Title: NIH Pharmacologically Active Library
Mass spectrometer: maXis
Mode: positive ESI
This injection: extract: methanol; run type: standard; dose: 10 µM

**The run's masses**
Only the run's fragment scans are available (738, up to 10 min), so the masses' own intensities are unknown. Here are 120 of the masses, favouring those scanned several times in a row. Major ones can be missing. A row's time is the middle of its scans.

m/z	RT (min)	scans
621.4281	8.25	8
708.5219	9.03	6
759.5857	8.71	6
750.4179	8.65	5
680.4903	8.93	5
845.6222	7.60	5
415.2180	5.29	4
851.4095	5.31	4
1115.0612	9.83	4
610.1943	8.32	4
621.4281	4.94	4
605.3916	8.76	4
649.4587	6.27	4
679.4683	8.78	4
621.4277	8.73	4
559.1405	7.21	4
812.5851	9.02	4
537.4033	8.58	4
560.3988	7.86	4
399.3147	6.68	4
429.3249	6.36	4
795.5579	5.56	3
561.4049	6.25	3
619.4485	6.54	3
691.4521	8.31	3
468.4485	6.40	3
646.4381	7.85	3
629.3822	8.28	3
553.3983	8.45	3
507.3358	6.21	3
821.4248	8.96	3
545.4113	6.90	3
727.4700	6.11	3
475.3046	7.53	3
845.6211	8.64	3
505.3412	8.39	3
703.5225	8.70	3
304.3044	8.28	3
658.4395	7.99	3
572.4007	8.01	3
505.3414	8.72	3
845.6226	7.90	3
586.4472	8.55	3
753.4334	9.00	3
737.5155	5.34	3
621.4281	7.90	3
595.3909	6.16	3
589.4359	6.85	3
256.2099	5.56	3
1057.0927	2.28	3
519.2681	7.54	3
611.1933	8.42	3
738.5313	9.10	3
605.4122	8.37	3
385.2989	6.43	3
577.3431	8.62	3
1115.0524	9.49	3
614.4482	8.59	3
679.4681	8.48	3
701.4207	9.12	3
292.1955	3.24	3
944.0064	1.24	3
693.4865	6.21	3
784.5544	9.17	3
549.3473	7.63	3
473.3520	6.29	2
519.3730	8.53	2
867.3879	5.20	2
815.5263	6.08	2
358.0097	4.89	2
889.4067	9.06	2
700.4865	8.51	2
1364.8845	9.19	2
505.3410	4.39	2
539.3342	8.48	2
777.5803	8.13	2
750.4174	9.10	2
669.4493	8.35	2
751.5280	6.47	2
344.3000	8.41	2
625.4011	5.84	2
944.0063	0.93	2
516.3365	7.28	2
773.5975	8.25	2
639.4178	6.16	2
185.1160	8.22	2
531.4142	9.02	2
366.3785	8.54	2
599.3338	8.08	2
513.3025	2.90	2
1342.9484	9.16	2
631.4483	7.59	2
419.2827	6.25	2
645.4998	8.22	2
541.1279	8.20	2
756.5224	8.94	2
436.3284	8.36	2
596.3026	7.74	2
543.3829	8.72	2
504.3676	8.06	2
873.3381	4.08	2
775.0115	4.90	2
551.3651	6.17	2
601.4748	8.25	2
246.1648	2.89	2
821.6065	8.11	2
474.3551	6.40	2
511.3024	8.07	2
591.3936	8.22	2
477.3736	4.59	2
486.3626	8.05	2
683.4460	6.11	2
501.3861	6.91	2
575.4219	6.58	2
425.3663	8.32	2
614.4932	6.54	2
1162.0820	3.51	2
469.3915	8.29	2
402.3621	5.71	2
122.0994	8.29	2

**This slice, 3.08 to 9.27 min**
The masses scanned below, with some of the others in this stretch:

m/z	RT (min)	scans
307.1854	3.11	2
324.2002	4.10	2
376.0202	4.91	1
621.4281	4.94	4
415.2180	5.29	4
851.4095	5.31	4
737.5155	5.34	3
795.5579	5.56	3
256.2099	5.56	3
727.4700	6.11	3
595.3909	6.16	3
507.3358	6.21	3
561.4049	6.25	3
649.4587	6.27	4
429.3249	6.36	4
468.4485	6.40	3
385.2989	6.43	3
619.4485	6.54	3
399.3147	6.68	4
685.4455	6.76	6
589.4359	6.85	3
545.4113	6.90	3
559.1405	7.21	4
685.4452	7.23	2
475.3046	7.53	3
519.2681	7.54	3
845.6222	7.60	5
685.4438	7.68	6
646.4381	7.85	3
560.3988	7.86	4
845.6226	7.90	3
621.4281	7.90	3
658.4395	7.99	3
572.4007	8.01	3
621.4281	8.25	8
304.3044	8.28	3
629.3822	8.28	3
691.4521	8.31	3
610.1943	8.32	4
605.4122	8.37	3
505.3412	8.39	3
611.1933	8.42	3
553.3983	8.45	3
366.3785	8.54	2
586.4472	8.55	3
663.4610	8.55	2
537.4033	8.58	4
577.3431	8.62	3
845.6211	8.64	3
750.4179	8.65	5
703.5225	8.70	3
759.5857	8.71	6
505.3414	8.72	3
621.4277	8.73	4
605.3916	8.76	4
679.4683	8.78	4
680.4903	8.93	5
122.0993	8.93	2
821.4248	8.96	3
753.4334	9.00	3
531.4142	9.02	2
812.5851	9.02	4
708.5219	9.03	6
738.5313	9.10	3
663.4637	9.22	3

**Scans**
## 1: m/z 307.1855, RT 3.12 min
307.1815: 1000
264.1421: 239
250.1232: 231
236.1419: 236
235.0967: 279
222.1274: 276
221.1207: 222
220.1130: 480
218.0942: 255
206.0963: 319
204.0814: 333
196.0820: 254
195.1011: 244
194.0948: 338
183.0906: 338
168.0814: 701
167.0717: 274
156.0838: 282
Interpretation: Ion C20H23N2O+, likely [M]+ of C20H23N2O; structure open. (p = 0.80). Likely class: Strychnos alkaloids.
Assigned peaks: 307.1815: C20H23N2O+ (precursor) | 250.1232: C17H16NO+ loss of C3H7N | 236.1419: C17H18N+ loss of C3H5NO | 222.1274: C16H16N+ loss of C4H7NO | 220.1130: C16H14N+ loss of C4H9NO | 218.0942: C16H12N+ loss of C4H11NO | 206.0963: C15H12N+ loss of C5H11NO | 204.0814: C15H10N+ loss of C5H13NO | 194.0948: C14H12N+ loss of C6H11NO | 183.0906: C12H11N2+ loss of C8H12O | 168.0814: C12H10N+ loss of C8H13NO
Chance of each structure: C-fluorocurarine, CC=C1C[N+]2(C)CCC34C(=Nc5ccccc53)C(C=O)C1CC42 as [M]+ (0.49) | CC=C1CN2CCC34C(=C(CC=O)C1CC23)Nc1ccccc14 as [M+H]+ (0.10) | CC=C1CCN2CCC34C(=C(C=O)C1CC23)Nc1ccccc14 as [M+H]+ (0.03) | other (0.38)

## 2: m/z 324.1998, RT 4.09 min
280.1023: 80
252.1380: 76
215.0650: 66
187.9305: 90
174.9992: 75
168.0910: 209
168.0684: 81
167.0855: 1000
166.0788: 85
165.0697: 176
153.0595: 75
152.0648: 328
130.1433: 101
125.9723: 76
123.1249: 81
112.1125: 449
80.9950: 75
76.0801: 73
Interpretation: Ion C21H26NO2+, likely [M+H]+ of C21H25NO2; structure open. (p = 0.76).
Assigned peaks: 252.1380: C17H18NO+ loss of C4H8O | 167.0855: C13H11+ loss of C8H15NO2 | 165.0697: C13H9+ loss of C8H17NO2 | 112.1125: C7H14N+ | 80.9950: C4HO2+

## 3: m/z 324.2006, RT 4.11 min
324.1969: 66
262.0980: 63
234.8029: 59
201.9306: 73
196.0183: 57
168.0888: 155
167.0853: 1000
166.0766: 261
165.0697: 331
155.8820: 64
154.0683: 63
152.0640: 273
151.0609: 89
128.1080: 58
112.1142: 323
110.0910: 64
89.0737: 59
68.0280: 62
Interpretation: Tentative composition C21H26NO2+. (p = 0.80).
Assigned peaks: 324.1969: C21H26NO2+ (precursor) | 167.0853: C13H11+ loss of C8H15NO2 | 165.0697: C13H9+ loss of C8H17NO2 | 128.1080: C7H14NO+ loss of C14H12O

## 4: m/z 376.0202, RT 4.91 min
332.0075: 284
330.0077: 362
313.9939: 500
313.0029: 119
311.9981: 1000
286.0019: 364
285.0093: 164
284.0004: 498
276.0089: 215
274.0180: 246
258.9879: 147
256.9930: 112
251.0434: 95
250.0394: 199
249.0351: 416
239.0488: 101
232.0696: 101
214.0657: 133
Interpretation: Tentative composition C15H10ClF3NO5+. (p = 0.56).
Assigned peaks: 285.0093: C13H8ClF2O3+ loss of C2H2FNO2 | 239.0488: C12H9F2O3+ loss of C3HClFNO2
Chance of each structure for C15H9ClF3NO5 [M+H]+: COC(=O)c1cc(Oc2ccc(C(F)(F)F)cc2Cl)ccc1[N+](=O)[O-] (0.40) | other (0.60)

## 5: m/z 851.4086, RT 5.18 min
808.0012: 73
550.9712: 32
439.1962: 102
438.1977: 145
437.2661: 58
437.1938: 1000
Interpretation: Tentative composition C48H60NaO12+. This scan alone may not settle the call. (p = 0.76)

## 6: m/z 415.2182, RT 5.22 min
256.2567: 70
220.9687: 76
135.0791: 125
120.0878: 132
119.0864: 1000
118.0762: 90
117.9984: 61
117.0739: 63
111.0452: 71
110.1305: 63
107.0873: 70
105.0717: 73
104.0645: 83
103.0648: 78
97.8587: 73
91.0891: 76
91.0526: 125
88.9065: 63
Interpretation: Tentative composition C24H32ClN2O2+. This scan alone may not settle the call. (p = 0.77).
Assigned peaks: 135.0791: C9H11O+ | 119.0864: C9H11+ | 111.0452: C6H7O2+ | 91.0526: C7H7+

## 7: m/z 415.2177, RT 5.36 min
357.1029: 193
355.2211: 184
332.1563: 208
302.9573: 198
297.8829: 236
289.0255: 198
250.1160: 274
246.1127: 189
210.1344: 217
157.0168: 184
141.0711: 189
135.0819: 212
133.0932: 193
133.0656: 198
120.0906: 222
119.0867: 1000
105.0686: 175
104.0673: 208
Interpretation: Tentative composition C24H32ClN2O2+. This scan alone may not settle the call. (p = 0.75).
Assigned peaks: 157.0168: C6H6ClN2O+ | 141.0711: C11H9+ | 135.0819: C9H11O+ | 133.0656: C9H9O+ | 119.0867: C9H11+ | 105.0686: C8H9+

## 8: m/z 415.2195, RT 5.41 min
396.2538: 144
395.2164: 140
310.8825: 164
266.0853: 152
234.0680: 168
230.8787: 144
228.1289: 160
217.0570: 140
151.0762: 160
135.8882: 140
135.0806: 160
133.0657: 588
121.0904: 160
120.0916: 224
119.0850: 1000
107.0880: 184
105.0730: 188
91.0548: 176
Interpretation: Tentative composition C24H32ClN2O2+. This scan alone may not settle the call. (p = 0.63).
Assigned peaks: 234.0680: C13H13ClNO+ loss of C11H19NO | 151.0762: C9H11O2+ | 135.0806: C9H11O+ | 133.0657: C9H9O+ | 119.0850: C9H11+ | 91.0548: C7H7+

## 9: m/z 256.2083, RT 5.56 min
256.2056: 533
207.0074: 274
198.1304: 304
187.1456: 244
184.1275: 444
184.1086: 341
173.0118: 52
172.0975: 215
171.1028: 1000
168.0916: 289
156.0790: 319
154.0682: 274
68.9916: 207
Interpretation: Tentative composition C18H26N+. This scan alone may not settle the call.

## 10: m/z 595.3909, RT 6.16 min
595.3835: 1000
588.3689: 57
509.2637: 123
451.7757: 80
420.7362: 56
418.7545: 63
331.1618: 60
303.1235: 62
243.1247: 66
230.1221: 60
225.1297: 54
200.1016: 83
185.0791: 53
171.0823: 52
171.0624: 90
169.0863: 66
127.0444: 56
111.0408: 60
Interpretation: Tentative composition C33H55O9+. This scan alone may not settle the call.

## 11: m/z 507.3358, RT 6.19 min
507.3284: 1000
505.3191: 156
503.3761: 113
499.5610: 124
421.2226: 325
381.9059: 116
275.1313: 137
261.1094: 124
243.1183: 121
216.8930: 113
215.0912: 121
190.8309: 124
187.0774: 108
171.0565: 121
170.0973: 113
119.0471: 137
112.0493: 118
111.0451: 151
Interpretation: Tentative composition C29H47O7+. This scan alone may not settle the call.

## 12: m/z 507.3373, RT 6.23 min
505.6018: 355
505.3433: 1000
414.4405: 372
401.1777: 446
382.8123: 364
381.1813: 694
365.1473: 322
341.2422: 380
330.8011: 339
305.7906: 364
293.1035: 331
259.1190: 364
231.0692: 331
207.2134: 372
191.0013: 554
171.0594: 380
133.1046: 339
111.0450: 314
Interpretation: Tentative composition C29H47O7+. This scan alone may not settle the call.

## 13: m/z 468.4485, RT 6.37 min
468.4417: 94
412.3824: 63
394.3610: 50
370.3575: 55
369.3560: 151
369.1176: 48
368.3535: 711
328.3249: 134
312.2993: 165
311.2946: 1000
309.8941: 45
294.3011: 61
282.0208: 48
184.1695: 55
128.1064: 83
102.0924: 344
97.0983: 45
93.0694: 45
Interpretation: Tentatively CCCCCCCCCCCCCCCCCC(=O)OCCN1C(C)(C)CC(O)CC1(C)C or a related isomer (C29H57NO3, [M+H]+). (p = 0.65).
Assigned peaks: 468.4417: C29H58NO3+ (precursor) | 368.3535: C23H46NO2+ loss of C6H12O | 311.2946: C20H39O2+ loss of C9H19NO | 184.1695: C11H22NO+ | 128.1064: C7H14NO+ | 102.0924: C5H12NO+ | 93.0694: C7H9+

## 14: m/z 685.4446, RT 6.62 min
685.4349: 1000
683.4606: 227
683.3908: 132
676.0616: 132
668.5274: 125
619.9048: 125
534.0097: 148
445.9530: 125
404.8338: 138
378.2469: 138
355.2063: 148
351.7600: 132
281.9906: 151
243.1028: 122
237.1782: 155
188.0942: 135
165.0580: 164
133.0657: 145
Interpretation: Tentative composition C42H63NaO4P+. Another ion of the same compound would help confirm this.

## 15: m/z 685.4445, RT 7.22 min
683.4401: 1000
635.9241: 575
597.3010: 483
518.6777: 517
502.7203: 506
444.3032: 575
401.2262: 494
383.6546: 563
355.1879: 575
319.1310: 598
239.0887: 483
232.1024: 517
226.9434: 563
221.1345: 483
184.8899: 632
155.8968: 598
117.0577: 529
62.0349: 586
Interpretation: Tentative composition C42H63NaO4P+. Another ion of the same compound would help confirm this.

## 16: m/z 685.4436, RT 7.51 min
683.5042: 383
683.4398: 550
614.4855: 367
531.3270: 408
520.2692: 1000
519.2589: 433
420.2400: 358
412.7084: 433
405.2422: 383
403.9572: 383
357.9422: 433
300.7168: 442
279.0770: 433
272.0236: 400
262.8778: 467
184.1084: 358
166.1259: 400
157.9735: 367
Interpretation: Tentative composition C42H63NaO4P+. Another ion of the same compound would help confirm this.

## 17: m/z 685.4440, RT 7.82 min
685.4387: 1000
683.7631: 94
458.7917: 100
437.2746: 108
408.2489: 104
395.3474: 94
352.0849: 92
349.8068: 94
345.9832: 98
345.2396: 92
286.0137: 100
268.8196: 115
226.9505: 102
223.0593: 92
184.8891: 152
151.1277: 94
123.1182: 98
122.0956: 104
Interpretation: Tentative composition C42H63NaO4P+. Another ion of the same compound would help confirm this.

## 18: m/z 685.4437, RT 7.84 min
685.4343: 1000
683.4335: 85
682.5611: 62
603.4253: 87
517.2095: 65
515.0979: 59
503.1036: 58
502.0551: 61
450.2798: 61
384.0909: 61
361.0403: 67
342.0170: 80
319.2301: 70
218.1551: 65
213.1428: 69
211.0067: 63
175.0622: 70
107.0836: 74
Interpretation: Tentative composition C42H63NaO4P+. Another ion of the same compound would help confirm this.

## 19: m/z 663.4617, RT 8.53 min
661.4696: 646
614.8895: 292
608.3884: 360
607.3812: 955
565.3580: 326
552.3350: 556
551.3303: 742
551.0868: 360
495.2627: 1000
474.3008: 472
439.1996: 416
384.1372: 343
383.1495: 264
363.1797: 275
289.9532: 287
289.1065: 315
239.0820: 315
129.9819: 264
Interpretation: Tentative composition C42H64O4P+. This scan alone may not settle the call. Some main peaks are unassigned, so the spectrum may be mixed.

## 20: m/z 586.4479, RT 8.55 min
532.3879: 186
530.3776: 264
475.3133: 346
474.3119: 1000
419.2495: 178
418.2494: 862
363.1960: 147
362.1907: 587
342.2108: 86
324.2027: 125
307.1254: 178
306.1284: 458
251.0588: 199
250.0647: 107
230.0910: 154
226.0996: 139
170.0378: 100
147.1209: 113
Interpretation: Ion C36H61NO3P+, likely [M+H]+ of C36H60NO3P; structure open. (p = 0.78). Likely class: Benzene and substituted derivatives.
Assigned peaks: 532.3879: C32H55NO3P+ loss of C4H6 | 530.3776: C32H53NO3P+ loss of C4H8 | 474.3119: C28H45NO3P+ loss of C8H16 | 418.2494: C24H37NO3P+ loss of C12H24 | 362.1907: C20H29NO3P+ | 230.0910: C10H17NO3P+
Chance of each structure for C36H60NO3P [M+H]+: CCCCN(CCCC)P(=O)(Oc1ccc(C(C)(C)C)cc1C(C)(C)C)Oc1ccc(C(C)(C)C)cc1C(C)(C)C (in silico) (0.11) | CC(C)(C)c1cc(C(C)(C)C)c(OP(N)(=O)Oc2c(C(C)(C)C)cc(C(C)(C)C)cc2C(C)(C)C)c(C(C)(C)C)c1 (in silico) (0.03) | other (0.86)

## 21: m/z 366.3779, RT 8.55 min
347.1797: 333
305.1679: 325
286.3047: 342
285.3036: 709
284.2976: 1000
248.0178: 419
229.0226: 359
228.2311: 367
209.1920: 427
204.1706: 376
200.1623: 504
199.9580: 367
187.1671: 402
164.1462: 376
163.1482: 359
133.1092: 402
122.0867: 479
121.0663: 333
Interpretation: Tentative composition C24H48NO+. This scan alone may not settle the call. Some main peaks are unassigned, so the spectrum may be mixed.

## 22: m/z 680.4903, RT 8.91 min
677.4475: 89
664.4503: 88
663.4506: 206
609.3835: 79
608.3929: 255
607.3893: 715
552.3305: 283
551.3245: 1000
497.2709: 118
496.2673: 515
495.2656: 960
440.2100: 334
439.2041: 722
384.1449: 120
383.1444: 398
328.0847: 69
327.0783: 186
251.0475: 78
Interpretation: [M+NH4]+ of C42H63O4P, probably Tris(2,4-di-tert-butylphenyl)phosphate, CC(C)(C)c1ccc(OP(=O)(Oc2ccc(C(C)(C)C)cc2C(C)(C)C)Oc2ccc(C(C)(C)C)cc2C(C)(C)C)c(C(C)(C)C)c1. (p = 0.83). Likely class: Organic phosphoric acids and derivatives.
Assigned peaks: 664.4503: C41H63NO4P+ loss of CH4 | 663.4506: C42H64O4P+ loss of NH3 | 607.3893: C38H56O4P+ loss of C4H11N | 551.3245: C34H48O4P+ loss of C8H19N | 495.2656: C30H40O4P+ loss of C12H27N | 439.2041: C26H32O4P+
Chance of each structure for C42H63O4P [M+NH4]+: Tris(2,4-di-tert-butylphenyl)phosphate, CC(C)(C)c1ccc(OP(=O)(Oc2ccc(C(C)(C)C)cc2C(C)(C)C)Oc2ccc(C(C)(C)C)cc2C(C)(C)C)c(C(C)(C)C)c1 (0.83) | other (0.17)

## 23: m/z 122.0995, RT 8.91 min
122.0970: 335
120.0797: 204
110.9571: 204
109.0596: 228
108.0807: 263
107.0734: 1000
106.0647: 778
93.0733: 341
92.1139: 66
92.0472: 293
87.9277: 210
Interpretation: Ion C8H12N+, likely [M+H]+ of C8H11N; structure open. (p = 0.85).
Assigned peaks: 122.0970: C8H12N+ (precursor) | 108.0807: C7H10N+ loss of CH2 | 106.0647: C7H8N+ loss of CH4
Chance of each structure for C8H11N [M+H]+: N,N-Dimethylaniline, CN(C)c1ccccc1 (0.16) | 2,4,6-Trimethylpyridine, Cc1cc(C)nc(C)c1 (0.04) | other (0.80)

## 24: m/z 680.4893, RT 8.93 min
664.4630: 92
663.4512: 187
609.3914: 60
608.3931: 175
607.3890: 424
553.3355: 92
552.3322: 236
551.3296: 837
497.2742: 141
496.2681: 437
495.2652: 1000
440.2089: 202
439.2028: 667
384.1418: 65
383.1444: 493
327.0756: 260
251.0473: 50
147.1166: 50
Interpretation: [M+NH4]+ of C42H63O4P, probably Tris(2,4-di-tert-butylphenyl)phosphate, CC(C)(C)c1ccc(OP(=O)(Oc2ccc(C(C)(C)C)cc2C(C)(C)C)Oc2ccc(C(C)(C)C)cc2C(C)(C)C)c(C(C)(C)C)c1. (p = 0.84). Likely class: Organic phosphoric acids and derivatives.
Assigned peaks: 663.4512: C42H64O4P+ loss of NH3 | 607.3890: C38H56O4P+ loss of C4H11N | 551.3296: C34H48O4P+ loss of C8H19N | 495.2652: C30H40O4P+ loss of C12H27N | 439.2028: C26H32O4P+ | 147.1166: C11H15+
Chance of each structure for C42H63O4P [M+NH4]+: Tris(2,4-di-tert-butylphenyl)phosphate, CC(C)(C)c1ccc(OP(=O)(Oc2ccc(C(C)(C)C)cc2C(C)(C)C)Oc2ccc(C(C)(C)C)cc2C(C)(C)C)c(C(C)(C)C)c1 (0.84) | other (0.16)

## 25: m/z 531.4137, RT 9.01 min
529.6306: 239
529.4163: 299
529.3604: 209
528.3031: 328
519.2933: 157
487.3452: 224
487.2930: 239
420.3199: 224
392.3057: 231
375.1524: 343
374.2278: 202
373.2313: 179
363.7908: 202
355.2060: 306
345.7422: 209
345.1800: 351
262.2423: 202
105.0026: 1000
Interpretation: Tentative composition C30H59O5S+. This scan alone may not settle the call. Some main peaks are unassigned, so the spectrum may be mixed.

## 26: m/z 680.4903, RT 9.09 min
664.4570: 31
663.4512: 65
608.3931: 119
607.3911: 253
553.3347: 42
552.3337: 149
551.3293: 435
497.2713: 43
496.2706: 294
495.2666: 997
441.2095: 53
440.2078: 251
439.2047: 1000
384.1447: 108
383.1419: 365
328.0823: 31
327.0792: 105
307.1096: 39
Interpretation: [M+NH4]+ of C42H63O4P, probably Tris(2,4-di-tert-butylphenyl)phosphate, CC(C)(C)c1ccc(OP(=O)(Oc2ccc(C(C)(C)C)cc2C(C)(C)C)Oc2ccc(C(C)(C)C)cc2C(C)(C)C)c(C(C)(C)C)c1. (p = 0.85).
Assigned peaks: 663.4512: C42H64O4P+ loss of NH3 | 607.3911: C38H56O4P+ loss of C4H11N | 551.3293: C34H48O4P+ loss of C8H19N | 495.2666: C30H40O4P+ loss of C12H27N | 439.2047: C26H32O4P+ | 383.1419: C22H24O4P+
Chance of each structure for C42H63O4P [M+NH4]+: Tris(2,4-di-tert-butylphenyl)phosphate, CC(C)(C)c1ccc(OP(=O)(Oc2ccc(C(C)(C)C)cc2C(C)(C)C)Oc2ccc(C(C)(C)C)cc2C(C)(C)C)c(C(C)(C)C)c1 (0.85) | other (0.15)

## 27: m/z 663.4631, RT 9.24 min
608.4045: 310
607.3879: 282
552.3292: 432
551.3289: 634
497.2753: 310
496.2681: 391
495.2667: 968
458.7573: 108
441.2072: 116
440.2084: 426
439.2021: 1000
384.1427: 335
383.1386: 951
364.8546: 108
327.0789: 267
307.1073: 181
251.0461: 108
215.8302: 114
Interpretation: [M+H]+ of C42H63O4P, probably Tris(2,4-di-tert-butylphenyl)phosphate, CC(C)(C)c1ccc(OP(=O)(Oc2ccc(C(C)(C)C)cc2C(C)(C)C)Oc2ccc(C(C)(C)C)cc2C(C)(C)C)c(C(C)(C)C)c1. (p = 0.78). Likely class: Organic phosphoric acids and derivatives.
Assigned peaks: 607.3879: C38H56O4P+ loss of C4H8 | 551.3289: C34H48O4P+ loss of C8H16 | 497.2753: C30H42O4P+ loss of C12H22 | 495.2667: C30H40O4P+ loss of C12H24 | 439.2021: C26H32O4P+ | 383.1386: C22H24O4P+
Chance of each structure for C42H63O4P [M+H]+: Tris(2,4-di-tert-butylphenyl)phosphate, CC(C)(C)c1ccc(OP(=O)(Oc2ccc(C(C)(C)C)cc2C(C)(C)C)Oc2ccc(C(C)(C)C)cc2C(C)(C)C)c(C(C)(C)C)c1 (0.78) | other (0.22)

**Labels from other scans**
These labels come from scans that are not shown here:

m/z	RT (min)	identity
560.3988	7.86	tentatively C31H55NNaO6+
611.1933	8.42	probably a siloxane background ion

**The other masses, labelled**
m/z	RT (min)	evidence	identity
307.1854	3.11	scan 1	probably C20H23N2O [M]+
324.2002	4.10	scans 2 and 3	probably C21H25NO2 [M+H]+
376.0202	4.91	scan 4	tentatively C15H10ClF3NO5+
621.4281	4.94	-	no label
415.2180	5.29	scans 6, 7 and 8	tentatively C24H32ClN2O2+
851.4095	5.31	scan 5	tentatively C48H60NaO12+
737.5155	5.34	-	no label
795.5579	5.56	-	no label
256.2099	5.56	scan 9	tentatively C18H26N+
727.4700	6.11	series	probably an ethoxylated polymer, one of a series with steps of C2H4O
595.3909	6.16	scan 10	tentatively C33H55O9+, in a PEG-type series, so probably a contaminant
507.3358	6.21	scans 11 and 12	tentatively C29H47O7+, in a PEG-type series, so probably a contaminant
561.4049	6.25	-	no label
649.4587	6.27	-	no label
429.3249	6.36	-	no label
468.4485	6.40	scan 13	tentatively CCCCCCCCCCCCCCCCCC(=O)OCCN1C(C)(C)CC(O)CC1(C)C or an isomer, C29H57NO3 [M+H]+, usually a lab contaminant
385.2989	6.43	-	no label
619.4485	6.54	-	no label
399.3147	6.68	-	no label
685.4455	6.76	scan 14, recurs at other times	tentatively C42H63NaO4P+ (perhaps background, or a peak's tail)
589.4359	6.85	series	probably an ethoxylated polymer, one of a series with steps of C2H4O
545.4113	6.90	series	probably an ethoxylated polymer, one of a series with steps of C2H4O
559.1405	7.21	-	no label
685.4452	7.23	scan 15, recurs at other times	tentatively C42H63NaO4P+ (perhaps background, or a peak's tail)
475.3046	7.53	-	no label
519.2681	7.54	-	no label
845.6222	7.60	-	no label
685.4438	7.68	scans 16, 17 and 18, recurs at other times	tentatively C42H63NaO4P+ (perhaps background, or a peak's tail)
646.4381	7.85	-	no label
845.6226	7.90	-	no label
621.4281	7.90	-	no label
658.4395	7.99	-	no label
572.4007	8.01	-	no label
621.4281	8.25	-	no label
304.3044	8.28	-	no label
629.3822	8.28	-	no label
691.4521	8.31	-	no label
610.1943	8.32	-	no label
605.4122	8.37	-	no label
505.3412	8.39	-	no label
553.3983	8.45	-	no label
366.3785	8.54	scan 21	tentatively C24H48NO+ (the spectrum may be mixed)
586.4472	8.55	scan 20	probably C36H60NO3P [M+H]+
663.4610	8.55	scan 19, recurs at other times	tentatively C42H64O4P+ (the spectrum may be mixed) (perhaps background, or a peak's tail)
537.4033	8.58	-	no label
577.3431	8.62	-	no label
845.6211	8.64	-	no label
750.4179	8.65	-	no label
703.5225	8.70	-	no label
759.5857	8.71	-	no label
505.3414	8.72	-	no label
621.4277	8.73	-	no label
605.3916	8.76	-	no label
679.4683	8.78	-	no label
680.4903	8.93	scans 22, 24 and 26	likely Tris(2,4-di-tert-butylphenyl)phosphate, C42H63O4P [M+NH4]+, usually a lab contaminant
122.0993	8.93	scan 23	probably C8H11N [M+H]+
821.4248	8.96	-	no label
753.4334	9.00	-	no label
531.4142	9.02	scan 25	tentatively C30H59O5S+ (the spectrum may be mixed)
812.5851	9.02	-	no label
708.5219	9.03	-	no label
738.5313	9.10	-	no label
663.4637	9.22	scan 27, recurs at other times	likely Tris(2,4-di-tert-butylphenyl)phosphate, C42H63O4P [M+H]+, usually a lab contaminant (perhaps background, or a peak's tail)